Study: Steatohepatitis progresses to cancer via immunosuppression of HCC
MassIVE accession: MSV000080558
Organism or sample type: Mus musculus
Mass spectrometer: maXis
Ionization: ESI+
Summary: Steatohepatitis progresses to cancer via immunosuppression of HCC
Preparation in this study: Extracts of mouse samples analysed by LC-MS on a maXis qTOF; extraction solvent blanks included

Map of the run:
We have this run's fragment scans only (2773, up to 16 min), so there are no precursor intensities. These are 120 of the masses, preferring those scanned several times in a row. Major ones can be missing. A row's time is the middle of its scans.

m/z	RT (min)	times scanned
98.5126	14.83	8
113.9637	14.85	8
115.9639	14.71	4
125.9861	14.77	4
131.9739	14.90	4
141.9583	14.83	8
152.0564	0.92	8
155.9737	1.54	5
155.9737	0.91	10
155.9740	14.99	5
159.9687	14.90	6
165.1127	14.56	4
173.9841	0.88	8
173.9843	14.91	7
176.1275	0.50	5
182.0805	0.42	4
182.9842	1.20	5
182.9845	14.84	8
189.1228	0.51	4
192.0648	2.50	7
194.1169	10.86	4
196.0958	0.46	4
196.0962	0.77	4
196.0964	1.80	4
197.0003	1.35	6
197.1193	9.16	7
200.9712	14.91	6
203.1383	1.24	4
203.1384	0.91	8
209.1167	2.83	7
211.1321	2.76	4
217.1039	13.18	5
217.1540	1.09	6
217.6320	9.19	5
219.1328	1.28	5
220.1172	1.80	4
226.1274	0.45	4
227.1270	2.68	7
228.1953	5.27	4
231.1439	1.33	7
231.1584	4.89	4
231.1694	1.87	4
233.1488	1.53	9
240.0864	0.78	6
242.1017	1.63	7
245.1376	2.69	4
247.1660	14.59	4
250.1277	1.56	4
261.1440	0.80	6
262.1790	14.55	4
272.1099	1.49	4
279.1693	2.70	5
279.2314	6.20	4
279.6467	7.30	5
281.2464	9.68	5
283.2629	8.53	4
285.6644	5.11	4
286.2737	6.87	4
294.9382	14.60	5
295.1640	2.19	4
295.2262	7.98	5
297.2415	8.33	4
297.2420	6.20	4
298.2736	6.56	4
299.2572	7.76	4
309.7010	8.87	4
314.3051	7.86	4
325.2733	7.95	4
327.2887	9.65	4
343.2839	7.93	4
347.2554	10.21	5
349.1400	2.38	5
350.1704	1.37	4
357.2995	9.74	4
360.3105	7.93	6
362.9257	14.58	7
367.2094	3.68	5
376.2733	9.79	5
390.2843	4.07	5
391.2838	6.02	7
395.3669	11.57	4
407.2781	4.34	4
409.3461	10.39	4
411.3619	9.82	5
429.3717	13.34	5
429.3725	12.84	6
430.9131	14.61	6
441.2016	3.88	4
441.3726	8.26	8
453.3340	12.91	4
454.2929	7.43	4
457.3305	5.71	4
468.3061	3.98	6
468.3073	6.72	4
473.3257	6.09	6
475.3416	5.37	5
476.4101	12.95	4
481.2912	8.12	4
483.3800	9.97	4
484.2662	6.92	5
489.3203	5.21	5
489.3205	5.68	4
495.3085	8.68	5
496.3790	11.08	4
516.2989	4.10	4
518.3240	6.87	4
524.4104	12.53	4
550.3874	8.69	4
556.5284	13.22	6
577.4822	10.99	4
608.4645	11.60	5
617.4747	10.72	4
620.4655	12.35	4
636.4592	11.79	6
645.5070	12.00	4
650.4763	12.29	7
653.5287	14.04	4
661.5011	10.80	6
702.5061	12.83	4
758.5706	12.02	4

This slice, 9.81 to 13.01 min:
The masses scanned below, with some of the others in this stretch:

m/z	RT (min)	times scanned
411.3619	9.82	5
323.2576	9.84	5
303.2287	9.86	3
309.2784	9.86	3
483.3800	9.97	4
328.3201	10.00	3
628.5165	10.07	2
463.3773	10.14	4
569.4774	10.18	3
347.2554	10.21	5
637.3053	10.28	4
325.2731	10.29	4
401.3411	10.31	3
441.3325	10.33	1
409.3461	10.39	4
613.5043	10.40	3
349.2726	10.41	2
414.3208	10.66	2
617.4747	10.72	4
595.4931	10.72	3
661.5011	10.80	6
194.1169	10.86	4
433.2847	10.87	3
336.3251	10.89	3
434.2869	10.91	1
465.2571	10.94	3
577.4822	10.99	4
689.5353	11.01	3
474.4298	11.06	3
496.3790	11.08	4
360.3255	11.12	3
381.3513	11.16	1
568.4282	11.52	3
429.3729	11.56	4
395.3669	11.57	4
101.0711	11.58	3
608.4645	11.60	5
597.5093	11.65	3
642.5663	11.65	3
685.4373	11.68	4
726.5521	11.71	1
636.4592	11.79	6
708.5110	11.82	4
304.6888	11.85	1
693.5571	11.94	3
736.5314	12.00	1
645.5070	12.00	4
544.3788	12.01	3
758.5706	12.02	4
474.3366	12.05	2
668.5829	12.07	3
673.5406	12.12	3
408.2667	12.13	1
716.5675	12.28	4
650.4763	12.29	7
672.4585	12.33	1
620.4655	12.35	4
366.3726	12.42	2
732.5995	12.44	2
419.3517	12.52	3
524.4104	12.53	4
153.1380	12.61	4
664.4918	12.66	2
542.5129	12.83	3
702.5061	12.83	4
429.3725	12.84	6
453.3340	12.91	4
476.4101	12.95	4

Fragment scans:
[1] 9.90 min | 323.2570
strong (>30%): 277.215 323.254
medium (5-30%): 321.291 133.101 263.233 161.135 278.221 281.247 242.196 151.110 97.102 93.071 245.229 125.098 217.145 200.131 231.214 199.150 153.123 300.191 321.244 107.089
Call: Ion formula C20H35O3+; adduct and structure open.
Peak formulas, by exact mass:
m/z 93.071 C7H9+
m/z 97.102 C7H13+
m/z 133.101 C10H13+
m/z 277.215 C18H29O2+
m/z 281.247 C18H33O2+
m/z 323.254 C20H35O3+ precursor

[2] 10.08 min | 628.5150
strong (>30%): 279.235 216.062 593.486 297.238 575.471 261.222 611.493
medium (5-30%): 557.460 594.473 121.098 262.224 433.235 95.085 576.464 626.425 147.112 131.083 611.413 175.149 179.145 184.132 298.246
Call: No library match. Formula: undetermined. Low-mass fragments fit 147.112 C6H15N2O2+, 95.085 C7H11+.

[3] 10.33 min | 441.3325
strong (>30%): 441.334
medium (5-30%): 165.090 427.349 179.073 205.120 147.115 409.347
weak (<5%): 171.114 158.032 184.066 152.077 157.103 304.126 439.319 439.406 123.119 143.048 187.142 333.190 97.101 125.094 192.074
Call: Tentative composition C29H45O3+. This spectrum alone may not be enough to confirm it.

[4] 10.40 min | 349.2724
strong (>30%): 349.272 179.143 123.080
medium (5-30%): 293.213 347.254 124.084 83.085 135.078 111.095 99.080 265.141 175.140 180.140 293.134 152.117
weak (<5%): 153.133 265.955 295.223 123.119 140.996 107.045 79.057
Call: Ion formula C22H37O3+; adduct and structure open.
Candidates for C22H36O3 [M+H]+, with the chance of each:
15% 12,15-Epoxy-13,14-dimethyleicosa-10,12,14-trienoic acid, CCCCCc1oc(C=CCCCCCCCCC(=O)O)c(C)c1C
7% CCCC=Cc1oc(CCCCCCCCCCC(=O)O)c(C)c1C
78% something else
Peak formulas, by exact mass:
m/z 83.085 C6H11+
m/z 99.080 C6H11O+
m/z 123.080 C8H11O+
m/z 179.143 C12H19O+
m/z 349.272 C22H37O3+ precursor

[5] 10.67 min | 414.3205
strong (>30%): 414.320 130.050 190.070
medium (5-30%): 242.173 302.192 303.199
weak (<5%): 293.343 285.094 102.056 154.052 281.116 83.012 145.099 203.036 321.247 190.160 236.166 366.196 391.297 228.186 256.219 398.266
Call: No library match. Formula: undetermined. Low-mass fragments fit 130.050 C5H8NO3+, 83.012 C4H3O2+.

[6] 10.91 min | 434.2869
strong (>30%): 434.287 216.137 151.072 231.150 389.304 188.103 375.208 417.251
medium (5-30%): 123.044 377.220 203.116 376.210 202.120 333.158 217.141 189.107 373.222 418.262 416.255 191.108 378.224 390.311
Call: [M+H]+ of C28H36N2O2; best candidate, uncertain: CCOc1ccc2c(c1)C(C)=CC(C)(C)N2c1cc(OCC)cc2c1NC(C)(C)C=C2C. The selected precursor is its M+1 isotope peak.

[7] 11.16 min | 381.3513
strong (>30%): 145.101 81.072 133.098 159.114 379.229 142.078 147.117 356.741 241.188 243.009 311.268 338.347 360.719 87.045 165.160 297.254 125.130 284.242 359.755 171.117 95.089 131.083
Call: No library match. Formula: undetermined. Losses from the precursor: HNCO to 338.347. Low-mass fragments fit 171.117 C13H15+, 147.117 C11H15+, 145.101 C11H13+, 87.045 C4H7O2+.

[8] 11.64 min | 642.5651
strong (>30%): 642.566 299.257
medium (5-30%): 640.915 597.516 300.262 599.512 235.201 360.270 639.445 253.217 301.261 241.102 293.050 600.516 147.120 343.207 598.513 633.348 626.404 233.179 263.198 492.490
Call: Tentative composition C38H76NO6+.

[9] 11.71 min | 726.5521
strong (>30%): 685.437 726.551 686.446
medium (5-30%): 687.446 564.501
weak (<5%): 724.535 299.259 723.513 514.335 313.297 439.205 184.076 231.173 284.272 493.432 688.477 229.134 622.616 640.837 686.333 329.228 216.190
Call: Tentative composition C39H77NNaO9+. This ion alone may not settle the call. Some main peaks are unassigned, so the spectrum may be mixed.

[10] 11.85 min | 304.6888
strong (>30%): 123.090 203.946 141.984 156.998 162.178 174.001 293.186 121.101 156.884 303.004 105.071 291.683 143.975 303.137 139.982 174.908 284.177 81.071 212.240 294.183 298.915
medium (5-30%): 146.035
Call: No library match. Formula: undetermined.

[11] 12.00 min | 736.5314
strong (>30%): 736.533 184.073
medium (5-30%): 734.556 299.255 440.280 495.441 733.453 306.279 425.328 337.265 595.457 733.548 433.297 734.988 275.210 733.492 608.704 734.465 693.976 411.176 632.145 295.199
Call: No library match. Formula: undetermined.

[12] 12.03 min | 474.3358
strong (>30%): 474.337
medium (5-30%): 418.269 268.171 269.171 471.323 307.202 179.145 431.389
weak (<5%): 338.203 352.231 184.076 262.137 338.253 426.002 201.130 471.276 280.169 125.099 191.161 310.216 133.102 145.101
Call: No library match. Formula: undetermined. Low-mass fragments fit 145.101 C11H13+, 133.102 C10H13+.

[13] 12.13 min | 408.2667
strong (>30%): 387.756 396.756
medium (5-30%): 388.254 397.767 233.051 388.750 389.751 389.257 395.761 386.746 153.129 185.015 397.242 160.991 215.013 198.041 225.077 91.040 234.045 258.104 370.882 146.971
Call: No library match. Formula: undetermined. Low-mass fragments fit 91.040 C3H7O3+.

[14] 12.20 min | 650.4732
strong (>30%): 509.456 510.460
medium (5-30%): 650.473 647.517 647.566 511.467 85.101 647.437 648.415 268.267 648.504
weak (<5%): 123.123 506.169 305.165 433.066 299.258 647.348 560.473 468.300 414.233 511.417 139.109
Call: Level 3: PE 29:0 | C34H68NO8P | [M+H]+.
Peak formulas, by exact mass:
m/z 85.101 C6H13+
m/z 509.456 C32H61O4+
m/z 650.473 C34H69NO8P+ precursor

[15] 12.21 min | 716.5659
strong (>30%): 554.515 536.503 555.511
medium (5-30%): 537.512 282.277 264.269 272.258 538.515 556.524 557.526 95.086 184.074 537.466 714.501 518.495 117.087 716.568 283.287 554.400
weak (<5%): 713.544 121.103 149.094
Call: [M+H-H2O]+ of HexCer 34:0;O4, C40H79NO10.
Peak formulas, by exact mass:
m/z 95.086 C7H11+
m/z 264.269 C18H34N+
m/z 272.258 C16H34NO2+
m/z 282.277 C18H36NO+
m/z 518.495 C34H64NO2+
m/z 536.503 C34H66NO3+
m/z 537.466 C37H61O2+
m/z 538.515 C34H68NO3+
m/z 554.515 C34H68NO4+
m/z 555.511 C38H67O2+
m/z 556.524 C38H68O2+•
m/z 557.526 C38H69O2+
m/z 716.568 C40H78NO9+ precursor

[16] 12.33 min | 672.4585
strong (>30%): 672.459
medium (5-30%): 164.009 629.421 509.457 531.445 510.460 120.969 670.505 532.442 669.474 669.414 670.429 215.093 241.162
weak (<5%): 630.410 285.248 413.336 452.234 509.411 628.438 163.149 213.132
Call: Appears at about the same time as scan 14, and the two masses fit one molecule, C34H68NO8P, as [M+H]+ there and [M+Na]+ here. That would make the ion C34H68NNaO8P+.
Peak formulas, by exact mass:
m/z 120.969 C2H2O4P+
m/z 452.234 C18H40NNaO8P+
m/z 509.457 C32H61O4+
m/z 630.410 C31H62NNaO8P+
m/z 672.459 C34H68NNaO8P+ precursor

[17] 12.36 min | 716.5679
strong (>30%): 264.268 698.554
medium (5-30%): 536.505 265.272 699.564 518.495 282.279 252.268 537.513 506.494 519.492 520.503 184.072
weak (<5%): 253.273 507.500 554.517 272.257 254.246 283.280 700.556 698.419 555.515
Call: Ion C40H78NO9+, likely [M+H]+ of C40H77NO9; structure open.
Peak formulas, by exact mass:
m/z 252.268 C17H34N+
m/z 264.268 C18H34N+
m/z 282.279 C18H36NO+
m/z 506.494 C33H64NO2+
m/z 518.495 C34H64NO2+
m/z 519.492 C38H63+
m/z 536.505 C34H66NO3+
m/z 698.554 C40H76NO8+

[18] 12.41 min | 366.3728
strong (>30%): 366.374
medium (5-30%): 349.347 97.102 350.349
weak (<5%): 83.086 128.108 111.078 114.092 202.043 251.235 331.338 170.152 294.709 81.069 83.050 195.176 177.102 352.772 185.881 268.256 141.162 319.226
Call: Ion formula C24H48NO+; adduct and structure open.
Peak formulas, by exact mass:
m/z 81.069 C6H9+
m/z 83.050 C5H7O+
m/z 83.086 C6H11+
m/z 141.162 C10H21+
m/z 170.152 C10H20NO+
m/z 251.235 C17H31O+
m/z 331.338 C24H43+
m/z 349.347 C24H45O+
m/z 366.374 C24H48NO+ precursor

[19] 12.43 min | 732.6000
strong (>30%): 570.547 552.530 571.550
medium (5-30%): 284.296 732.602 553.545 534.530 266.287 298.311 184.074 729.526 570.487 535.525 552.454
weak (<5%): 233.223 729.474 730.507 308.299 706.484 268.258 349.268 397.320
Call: Ion C41H82NO9+, likely [M+H]+ of C41H81NO9; structure open.
Peak formulas, by exact mass:
m/z 284.296 C18H38NO+
m/z 298.311 C19H40NO+
m/z 535.525 C39H67+
m/z 552.530 C35H70NO3+
m/z 570.547 C35H72NO4+
m/z 732.602 C41H82NO9+ precursor

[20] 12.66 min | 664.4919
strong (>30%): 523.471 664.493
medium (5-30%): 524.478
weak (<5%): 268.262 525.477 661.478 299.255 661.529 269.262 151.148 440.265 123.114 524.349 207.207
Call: [M+H]+ of PE 30:0, C35H70NO8P (rule-based lipid annotation).
Peak formulas, by exact mass:
m/z 268.262 C17H34NO+
m/z 523.471 C33H63O4+
m/z 664.493 C35H71NO8P+ precursor

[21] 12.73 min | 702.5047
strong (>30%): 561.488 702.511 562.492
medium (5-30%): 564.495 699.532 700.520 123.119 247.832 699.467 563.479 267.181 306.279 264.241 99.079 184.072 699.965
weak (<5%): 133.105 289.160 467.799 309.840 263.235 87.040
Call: Ion formula C38H73NO8P+; adduct and structure open.
Peak formulas, by exact mass:
m/z 184.072 C5H15NO4P+
m/z 289.160 C21H21O+
m/z 306.279 C20H36NO+
m/z 561.488 C36H65O4+
m/z 563.479 C32H68O5P+
m/z 564.495 C35H66NO4+
m/z 702.511 C38H73NO8P+ precursor

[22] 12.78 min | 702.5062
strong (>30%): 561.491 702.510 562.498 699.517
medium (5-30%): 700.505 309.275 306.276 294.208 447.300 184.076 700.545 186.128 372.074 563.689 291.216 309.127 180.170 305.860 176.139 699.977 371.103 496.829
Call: Ion formula C38H73NO8P+; adduct and structure open.
Peak formulas, by exact mass:
m/z 184.076 C12H10NO+
m/z 186.128 C13H16N+
m/z 291.216 C15H31O5+
m/z 561.491 C36H65O4+
m/z 562.498 C32H69NO4P+
m/z 702.510 C38H73NO8P+ precursor

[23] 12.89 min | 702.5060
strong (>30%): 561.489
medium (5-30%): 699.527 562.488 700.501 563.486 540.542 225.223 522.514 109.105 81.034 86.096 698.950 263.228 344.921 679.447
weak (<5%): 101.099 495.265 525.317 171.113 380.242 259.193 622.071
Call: Lipid: PE 33:2 (C38H72NO8P, [M+H]+).
Peak formulas, by exact mass:
m/z 81.034 C5H5O+
m/z 380.242 C21H34NO5+
m/z 561.489 C36H65O4+

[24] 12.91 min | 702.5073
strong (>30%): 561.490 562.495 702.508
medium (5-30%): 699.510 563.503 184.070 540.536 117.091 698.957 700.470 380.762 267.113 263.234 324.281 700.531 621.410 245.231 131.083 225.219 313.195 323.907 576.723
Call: Ion formula C38H73NO8P+; adduct and structure open.
Peak formulas, by exact mass:
m/z 117.091 C6H13O2+
m/z 267.113 C14H20O3P+
m/z 313.195 C24H25+
m/z 540.536 C34H70NO3+
m/z 561.490 C36H65O4+
m/z 562.495 C32H69NO4P+
m/z 563.503 C36H67O4+
m/z 702.508 C38H73NO8P+ precursor

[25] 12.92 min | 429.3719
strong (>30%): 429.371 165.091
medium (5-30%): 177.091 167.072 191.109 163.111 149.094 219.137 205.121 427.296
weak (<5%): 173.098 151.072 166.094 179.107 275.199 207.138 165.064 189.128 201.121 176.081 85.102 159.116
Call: Ion formula C29H49O2+; adduct and structure open.
Peak formulas, by exact mass:
m/z 85.102 C6H13+
m/z 159.116 C12H15+
m/z 163.111 C11H15O+
m/z 165.091 C10H13O2+
m/z 177.091 C11H13O2+
m/z 179.107 C11H15O2+
m/z 205.121 C13H17O2+
m/z 207.138 C13H19O2+
m/z 219.137 C14H19O2+
m/z 275.199 C18H27O2+
m/z 429.371 C29H49O2+ precursor

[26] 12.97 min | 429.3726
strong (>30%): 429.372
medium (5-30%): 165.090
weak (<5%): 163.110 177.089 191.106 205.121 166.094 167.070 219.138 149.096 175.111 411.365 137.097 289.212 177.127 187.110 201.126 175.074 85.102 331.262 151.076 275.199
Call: Ion formula C29H49O2+; adduct and structure open.
Peak formulas, by exact mass:
m/z 85.102 C6H13+
m/z 149.096 C10H13O+
m/z 151.076 C9H11O2+
m/z 165.090 C10H13O2+
m/z 175.074 C11H11O2+
m/z 175.111 C12H15O+
m/z 177.127 C12H17O+
m/z 191.106 C12H15O2+
m/z 201.126 C14H17O+
m/z 205.121 C13H17O2+
m/z 219.138 C14H19O2+
m/z 275.199 C18H27O2+
m/z 331.262 C22H35O2+
m/z 429.372 C29H49O2+ precursor

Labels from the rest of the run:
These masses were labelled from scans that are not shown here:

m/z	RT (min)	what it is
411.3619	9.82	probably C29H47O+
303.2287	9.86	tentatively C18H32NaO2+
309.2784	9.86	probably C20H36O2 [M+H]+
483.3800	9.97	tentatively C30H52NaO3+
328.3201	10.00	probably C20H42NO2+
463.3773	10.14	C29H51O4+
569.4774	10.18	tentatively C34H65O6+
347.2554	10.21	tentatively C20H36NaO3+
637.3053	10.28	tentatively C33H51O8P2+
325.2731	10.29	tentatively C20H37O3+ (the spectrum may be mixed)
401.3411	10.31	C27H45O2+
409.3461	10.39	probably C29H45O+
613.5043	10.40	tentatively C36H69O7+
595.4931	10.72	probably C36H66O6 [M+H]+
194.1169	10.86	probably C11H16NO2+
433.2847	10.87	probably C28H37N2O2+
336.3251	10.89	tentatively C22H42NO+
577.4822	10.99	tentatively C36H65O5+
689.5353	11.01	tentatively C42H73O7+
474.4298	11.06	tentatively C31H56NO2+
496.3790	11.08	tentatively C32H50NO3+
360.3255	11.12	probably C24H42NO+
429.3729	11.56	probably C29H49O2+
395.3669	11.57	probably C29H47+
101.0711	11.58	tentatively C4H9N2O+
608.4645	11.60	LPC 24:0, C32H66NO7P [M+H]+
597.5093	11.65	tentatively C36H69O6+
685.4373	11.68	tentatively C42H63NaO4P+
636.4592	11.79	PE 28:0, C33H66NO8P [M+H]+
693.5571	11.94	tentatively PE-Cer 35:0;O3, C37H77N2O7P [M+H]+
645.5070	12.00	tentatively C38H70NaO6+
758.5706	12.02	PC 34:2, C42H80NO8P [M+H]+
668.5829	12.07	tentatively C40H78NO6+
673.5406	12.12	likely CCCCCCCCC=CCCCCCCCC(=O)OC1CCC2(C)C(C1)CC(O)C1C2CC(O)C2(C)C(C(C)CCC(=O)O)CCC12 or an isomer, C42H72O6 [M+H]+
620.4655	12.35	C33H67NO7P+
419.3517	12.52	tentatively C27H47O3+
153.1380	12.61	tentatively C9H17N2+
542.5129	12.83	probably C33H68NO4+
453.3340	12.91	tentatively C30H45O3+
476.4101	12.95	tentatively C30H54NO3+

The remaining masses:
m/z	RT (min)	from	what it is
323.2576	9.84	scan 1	C20H35O3+
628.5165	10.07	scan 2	not assigned
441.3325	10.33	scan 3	tentatively C29H45O3+
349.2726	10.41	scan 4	C22H37O3+
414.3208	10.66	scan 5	not assigned
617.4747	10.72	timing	probably [M+Na]+ of the molecule that gives 595.4931 (C36H66O6)
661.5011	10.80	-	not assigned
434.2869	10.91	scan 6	perhaps an isotope peak of C28H37N2O2+
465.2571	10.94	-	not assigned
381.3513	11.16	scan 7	not assigned
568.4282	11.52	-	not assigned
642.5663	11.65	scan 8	tentatively C38H76NO6+
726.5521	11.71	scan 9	tentatively C39H77NNaO9+ (the spectrum may be mixed)
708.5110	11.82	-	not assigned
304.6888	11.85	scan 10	not assigned
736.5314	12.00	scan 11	not assigned
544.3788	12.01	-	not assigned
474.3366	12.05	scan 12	not assigned
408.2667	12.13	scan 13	not assigned
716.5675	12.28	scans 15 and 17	HexCer 34:0;O4, C40H79NO10 [M+H-H2O]+
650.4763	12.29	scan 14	PE 29:0, C34H68NO8P [M+H]+
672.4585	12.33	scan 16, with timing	probably [M+Na]+ of the molecule that gives 650.4763 (PE 29:0)
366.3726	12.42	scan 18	C24H48NO+
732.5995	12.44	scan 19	probably C41H81NO9 [M+H]+
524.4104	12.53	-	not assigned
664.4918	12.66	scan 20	PE 30:0, C35H70NO8P [M+H]+
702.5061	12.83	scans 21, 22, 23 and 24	PE 33:2, C38H72NO8P [M+H]+
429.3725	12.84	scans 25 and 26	C29H49O2+

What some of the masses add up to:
- At 10.72 min, 2 masses probably come from one molecule, C36H66O6: 595.4931 [M+H]+ and 617.4747 [M+Na]+.
- At 12.29 min, 2 masses probably come from one molecule, PE 29:0 (C34H68NO8P): 650.4763 [M+H]+ and 672.4585 [M+Na]+.